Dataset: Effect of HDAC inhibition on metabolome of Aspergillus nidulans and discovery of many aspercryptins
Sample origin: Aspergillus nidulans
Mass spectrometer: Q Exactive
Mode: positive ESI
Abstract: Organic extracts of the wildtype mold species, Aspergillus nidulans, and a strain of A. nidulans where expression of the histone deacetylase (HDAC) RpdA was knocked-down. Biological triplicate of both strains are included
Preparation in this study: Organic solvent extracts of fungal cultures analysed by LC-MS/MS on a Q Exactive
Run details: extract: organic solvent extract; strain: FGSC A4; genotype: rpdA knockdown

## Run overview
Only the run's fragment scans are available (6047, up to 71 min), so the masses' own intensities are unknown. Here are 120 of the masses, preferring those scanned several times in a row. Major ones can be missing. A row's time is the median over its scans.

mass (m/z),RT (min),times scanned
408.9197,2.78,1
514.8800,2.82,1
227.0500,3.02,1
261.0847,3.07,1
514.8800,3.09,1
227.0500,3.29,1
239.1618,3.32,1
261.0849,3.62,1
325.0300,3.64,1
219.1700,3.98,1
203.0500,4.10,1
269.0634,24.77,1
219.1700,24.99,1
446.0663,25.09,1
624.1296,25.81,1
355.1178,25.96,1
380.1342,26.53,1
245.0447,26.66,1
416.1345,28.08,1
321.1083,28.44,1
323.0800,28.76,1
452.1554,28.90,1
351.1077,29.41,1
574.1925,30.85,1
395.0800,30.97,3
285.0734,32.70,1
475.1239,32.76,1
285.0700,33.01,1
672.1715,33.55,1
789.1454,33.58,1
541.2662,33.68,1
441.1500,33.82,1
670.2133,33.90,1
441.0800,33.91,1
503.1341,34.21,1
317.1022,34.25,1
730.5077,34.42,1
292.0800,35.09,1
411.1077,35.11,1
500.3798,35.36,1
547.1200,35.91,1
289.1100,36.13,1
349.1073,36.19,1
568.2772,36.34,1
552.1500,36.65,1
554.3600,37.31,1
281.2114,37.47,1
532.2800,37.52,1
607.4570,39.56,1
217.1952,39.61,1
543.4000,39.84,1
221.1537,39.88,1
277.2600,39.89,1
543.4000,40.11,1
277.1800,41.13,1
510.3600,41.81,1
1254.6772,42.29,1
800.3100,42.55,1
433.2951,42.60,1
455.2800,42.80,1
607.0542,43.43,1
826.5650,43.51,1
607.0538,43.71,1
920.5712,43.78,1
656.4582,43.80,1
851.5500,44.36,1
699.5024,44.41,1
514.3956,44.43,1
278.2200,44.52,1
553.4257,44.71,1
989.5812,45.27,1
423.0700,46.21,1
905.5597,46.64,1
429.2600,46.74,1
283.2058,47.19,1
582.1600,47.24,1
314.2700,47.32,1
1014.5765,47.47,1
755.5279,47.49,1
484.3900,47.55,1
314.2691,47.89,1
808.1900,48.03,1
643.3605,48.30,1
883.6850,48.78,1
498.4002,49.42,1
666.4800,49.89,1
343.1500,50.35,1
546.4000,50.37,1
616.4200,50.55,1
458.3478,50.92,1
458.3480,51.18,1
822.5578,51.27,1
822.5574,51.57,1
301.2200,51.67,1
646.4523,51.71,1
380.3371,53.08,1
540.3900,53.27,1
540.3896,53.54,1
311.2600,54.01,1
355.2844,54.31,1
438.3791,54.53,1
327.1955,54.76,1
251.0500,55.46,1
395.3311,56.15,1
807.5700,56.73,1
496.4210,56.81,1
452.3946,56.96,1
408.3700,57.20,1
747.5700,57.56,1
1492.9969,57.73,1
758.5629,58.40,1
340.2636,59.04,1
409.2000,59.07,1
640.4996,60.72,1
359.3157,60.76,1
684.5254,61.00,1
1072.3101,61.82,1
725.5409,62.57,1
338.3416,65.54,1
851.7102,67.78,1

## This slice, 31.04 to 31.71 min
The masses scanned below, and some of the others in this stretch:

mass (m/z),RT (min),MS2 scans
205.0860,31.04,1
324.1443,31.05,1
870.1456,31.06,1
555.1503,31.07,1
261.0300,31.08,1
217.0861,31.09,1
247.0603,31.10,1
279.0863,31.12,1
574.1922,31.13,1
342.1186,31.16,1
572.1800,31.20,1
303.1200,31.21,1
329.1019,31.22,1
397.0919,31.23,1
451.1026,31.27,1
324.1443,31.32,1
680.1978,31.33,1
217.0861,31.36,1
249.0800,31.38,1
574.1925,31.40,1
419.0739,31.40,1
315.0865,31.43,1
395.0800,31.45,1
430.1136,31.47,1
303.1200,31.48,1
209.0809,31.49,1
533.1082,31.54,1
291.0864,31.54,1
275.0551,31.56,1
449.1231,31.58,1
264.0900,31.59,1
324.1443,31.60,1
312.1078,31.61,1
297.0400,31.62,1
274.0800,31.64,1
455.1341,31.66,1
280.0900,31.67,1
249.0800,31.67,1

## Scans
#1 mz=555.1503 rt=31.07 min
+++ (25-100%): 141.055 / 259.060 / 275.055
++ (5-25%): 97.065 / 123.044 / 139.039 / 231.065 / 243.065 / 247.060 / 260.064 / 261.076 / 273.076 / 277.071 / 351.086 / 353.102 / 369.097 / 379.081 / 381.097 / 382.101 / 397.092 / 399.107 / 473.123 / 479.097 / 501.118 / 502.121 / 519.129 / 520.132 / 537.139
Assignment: C28H27O12+; most likely C28H26O12 as [M+H]+. No structure assigned. (p = 0.87)

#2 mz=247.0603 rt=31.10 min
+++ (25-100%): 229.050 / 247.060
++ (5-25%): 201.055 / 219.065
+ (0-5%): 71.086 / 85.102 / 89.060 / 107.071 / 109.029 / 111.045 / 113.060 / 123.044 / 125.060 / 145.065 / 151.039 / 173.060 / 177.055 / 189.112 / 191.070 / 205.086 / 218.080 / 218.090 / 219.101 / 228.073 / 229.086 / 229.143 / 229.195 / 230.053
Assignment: Composition C13H11O5+; not identified further. (p = 1.00)

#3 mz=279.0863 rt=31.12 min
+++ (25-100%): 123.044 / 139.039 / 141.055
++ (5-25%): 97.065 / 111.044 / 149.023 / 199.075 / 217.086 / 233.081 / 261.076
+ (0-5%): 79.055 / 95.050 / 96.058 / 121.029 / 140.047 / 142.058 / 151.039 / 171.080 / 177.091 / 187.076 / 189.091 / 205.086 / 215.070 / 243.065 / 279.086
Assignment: Composition C14H15O6+; not identified further. (p = 1.00)

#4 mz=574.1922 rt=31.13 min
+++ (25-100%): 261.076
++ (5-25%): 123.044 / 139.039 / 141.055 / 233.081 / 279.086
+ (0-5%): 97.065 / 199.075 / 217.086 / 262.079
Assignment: Level 4: C28H32NO12+.

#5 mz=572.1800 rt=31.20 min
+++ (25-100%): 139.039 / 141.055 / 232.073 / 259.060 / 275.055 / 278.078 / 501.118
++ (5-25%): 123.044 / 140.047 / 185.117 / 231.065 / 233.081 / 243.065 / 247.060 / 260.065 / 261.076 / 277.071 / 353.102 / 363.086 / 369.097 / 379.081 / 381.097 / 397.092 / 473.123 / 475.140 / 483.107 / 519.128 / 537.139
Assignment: Low-mass fragments fit 123.044 C7H7O2+. No formula scored well. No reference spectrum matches.

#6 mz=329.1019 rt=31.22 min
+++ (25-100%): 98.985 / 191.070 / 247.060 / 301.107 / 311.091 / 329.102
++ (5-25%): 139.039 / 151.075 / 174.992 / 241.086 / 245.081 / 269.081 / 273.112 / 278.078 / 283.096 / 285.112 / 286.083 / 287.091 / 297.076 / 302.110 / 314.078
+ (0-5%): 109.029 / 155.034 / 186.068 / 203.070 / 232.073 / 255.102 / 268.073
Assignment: Neutral losses: H2O to 311.091, CO to 301.107, CH4O to 297.076, C2H4O2 to 269.081. Fragments: 297.076 C17H13O5+, 247.060 C13H11O5+, 245.081 C14H13O4+, 191.070 C11H11O3+. C18H17O6+; most likely C18H16O6 as [M+H]+. No structure assigned.

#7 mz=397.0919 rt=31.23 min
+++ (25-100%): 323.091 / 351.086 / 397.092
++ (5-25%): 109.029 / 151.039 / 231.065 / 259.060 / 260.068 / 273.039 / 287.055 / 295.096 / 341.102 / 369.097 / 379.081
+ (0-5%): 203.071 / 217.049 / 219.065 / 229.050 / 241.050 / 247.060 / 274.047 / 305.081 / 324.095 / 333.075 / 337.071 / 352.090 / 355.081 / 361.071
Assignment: Peaks explained: 351.086 C20H15O6+, 323.091 C19H15O5+, 287.055 C15H11O6+. Composition C21H17O8+; not identified further. (p = 0.99)

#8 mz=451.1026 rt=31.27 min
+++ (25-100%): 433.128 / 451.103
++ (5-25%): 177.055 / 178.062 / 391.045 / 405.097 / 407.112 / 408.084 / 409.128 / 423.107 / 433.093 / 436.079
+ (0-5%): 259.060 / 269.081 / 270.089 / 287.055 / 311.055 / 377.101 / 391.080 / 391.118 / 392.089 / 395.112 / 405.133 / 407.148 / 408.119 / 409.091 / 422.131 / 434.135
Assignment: Neutral losses: H2O to 433.093. Assigned ions: 423.107 C23H19O8+, 407.112 C23H19O7+. Best ion formula, uncertain: C24H19O9+.

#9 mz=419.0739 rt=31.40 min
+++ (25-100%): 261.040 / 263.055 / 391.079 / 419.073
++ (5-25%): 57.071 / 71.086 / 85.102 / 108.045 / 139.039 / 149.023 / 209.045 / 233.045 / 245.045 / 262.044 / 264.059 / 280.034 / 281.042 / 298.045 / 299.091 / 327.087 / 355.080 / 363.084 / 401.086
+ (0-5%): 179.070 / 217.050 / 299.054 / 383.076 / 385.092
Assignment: Neutral losses: CO to 391.079. Candidate ion formulas, none certain: C21H16NaO8+, score 0.54. If right, neutral C21H16O8, [M+Na]+. If C21H16NaO8+: fragment formulas: 391.079 C20H16NaO7+, 263.055 C13H11O6+, 261.040 C13H9O6+, 149.023 C8H5O3+. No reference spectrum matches.

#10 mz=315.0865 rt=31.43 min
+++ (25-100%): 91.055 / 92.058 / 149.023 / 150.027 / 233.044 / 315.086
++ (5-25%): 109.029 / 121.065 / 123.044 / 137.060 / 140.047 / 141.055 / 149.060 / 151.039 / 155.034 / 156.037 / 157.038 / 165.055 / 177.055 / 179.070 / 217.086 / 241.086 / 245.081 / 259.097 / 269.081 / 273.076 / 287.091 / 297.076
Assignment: Assigned ions: 233.044 C12H9O5+, 149.023 C8H5O3+, 91.055 C7H7+. C17H15O6+; most likely C17H14O6 as [M+H]+. No structure assigned. (p = 0.97)

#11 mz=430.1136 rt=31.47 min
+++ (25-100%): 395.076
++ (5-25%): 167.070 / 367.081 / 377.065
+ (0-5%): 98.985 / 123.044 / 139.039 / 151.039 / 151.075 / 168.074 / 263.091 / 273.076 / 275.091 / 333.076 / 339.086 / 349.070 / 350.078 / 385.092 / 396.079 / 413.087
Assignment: Composition C21H20NO9+; not identified further.

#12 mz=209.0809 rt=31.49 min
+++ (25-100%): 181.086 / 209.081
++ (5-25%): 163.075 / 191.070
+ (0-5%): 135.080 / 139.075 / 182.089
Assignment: Neutral losses: H2O to 191.070, CO to 181.086. C11H13O4+; most likely C11H12O4 as [M+H]+. No structure assigned. (p = 0.89)

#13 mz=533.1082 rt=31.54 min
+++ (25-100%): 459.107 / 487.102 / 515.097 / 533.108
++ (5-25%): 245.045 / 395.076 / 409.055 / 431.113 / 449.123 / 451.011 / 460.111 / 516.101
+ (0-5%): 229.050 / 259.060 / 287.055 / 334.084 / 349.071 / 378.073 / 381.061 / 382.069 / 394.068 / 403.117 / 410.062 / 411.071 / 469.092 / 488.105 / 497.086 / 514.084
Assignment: C28H21O11+; most likely C28H20O11 as [M+H]+. No structure assigned. (p = 0.97)

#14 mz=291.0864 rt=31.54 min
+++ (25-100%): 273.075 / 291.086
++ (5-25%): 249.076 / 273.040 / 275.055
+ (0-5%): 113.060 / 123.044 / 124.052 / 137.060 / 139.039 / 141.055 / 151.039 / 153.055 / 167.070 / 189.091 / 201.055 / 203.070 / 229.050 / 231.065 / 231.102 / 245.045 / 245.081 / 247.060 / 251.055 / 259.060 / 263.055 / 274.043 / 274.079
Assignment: Neutral losses: H2O to 273.075. C15H15O6+; most likely C15H14O6 as [M+H]+. No structure assigned.

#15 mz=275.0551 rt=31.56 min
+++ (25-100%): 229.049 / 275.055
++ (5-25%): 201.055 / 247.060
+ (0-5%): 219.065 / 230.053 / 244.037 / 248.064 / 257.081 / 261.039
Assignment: Neutral losses: CO to 247.060, CH2O2 to 229.049. C14H11O6+; most likely C14H10O6 as [M+H]+. No structure assigned. (p = 0.89)

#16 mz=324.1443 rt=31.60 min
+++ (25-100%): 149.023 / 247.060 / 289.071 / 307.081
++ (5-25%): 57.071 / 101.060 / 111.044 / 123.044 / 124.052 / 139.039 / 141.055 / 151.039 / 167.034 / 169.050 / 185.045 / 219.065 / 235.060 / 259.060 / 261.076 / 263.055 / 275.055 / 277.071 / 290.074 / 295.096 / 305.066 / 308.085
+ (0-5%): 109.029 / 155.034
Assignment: C16H22NO6+; most likely C16H18O6 as [M+NH4]+. No structure assigned. (p = 0.84)

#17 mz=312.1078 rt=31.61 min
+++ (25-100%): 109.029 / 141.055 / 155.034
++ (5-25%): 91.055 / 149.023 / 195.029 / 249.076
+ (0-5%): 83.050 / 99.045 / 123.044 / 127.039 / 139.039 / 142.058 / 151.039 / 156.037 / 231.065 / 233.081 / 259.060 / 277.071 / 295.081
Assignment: Composition C14H18NO7+; not identified further. (p = 1.00)

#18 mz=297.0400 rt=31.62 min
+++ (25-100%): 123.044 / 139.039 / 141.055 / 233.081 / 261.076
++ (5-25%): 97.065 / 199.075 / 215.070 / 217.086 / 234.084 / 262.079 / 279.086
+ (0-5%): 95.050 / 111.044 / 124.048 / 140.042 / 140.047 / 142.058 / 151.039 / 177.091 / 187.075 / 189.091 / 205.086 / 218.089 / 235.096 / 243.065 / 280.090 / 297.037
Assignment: No formula scored well. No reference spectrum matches.

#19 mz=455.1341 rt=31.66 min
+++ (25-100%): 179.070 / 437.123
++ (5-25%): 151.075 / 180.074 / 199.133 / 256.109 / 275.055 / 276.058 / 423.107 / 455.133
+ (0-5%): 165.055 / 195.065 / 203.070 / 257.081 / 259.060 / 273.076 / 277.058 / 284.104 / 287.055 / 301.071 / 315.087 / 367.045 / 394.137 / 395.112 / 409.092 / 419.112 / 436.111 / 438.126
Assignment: Composition C24H23O9+; not identified further. (p = 0.96)

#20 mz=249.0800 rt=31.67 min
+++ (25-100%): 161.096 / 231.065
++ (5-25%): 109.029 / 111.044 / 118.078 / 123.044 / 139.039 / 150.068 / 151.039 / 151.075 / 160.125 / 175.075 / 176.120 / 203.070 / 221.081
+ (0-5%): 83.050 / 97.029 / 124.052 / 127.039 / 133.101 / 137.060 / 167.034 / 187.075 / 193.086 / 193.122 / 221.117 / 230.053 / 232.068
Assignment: Low-mass fragments fit 111.044 C6H7O2+. No formula scored well. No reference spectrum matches.

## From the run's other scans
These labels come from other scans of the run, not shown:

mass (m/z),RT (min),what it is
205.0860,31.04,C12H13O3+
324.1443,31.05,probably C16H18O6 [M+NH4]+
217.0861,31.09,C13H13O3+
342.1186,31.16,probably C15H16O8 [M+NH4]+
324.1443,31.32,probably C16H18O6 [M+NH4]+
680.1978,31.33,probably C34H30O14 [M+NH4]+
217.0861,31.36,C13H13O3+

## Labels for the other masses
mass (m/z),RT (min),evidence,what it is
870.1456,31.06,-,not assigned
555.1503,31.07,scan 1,probably C28H26O12 [M+H]+
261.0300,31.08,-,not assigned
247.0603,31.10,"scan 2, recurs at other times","C13H11O5+ (perhaps background, or a peak's tail)"
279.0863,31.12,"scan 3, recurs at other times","C14H15O6+ (perhaps background, or a peak's tail)"
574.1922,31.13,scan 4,C28H32NO12+
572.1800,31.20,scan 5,not assigned
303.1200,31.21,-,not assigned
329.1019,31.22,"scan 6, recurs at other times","probably C18H16O6 [M+H]+ (perhaps background, or a peak's tail)"
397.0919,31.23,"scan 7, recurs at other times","C21H17O8+ (perhaps background, or a peak's tail)"
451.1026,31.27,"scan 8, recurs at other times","tentatively C24H19O9+ (perhaps background, or a peak's tail)"
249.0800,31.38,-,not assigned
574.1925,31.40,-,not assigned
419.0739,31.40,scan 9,not assigned
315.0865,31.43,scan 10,probably C17H14O6 [M+H]+
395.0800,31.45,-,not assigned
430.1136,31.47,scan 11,probably C21H20NO9+
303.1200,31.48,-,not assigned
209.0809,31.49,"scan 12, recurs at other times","probably C11H12O4 [M+H]+ (perhaps background, or a peak's tail)"
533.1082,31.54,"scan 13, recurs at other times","probably C28H20O11 [M+H]+ (perhaps background, or a peak's tail)"
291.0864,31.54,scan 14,probably C15H14O6 [M+H]+
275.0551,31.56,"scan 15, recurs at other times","probably C14H10O6 [M+H]+ (perhaps background, or a peak's tail)"
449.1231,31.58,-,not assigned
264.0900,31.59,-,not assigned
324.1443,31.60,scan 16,probably C16H18O6 [M+NH4]+
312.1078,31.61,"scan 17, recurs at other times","C14H18NO7+ (perhaps background, or a peak's tail)"
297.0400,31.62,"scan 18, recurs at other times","not assigned (perhaps background, or a peak's tail)"
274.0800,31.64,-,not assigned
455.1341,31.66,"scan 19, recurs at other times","C24H23O9+ (perhaps background, or a peak's tail)"
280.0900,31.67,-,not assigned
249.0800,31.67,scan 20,not assigned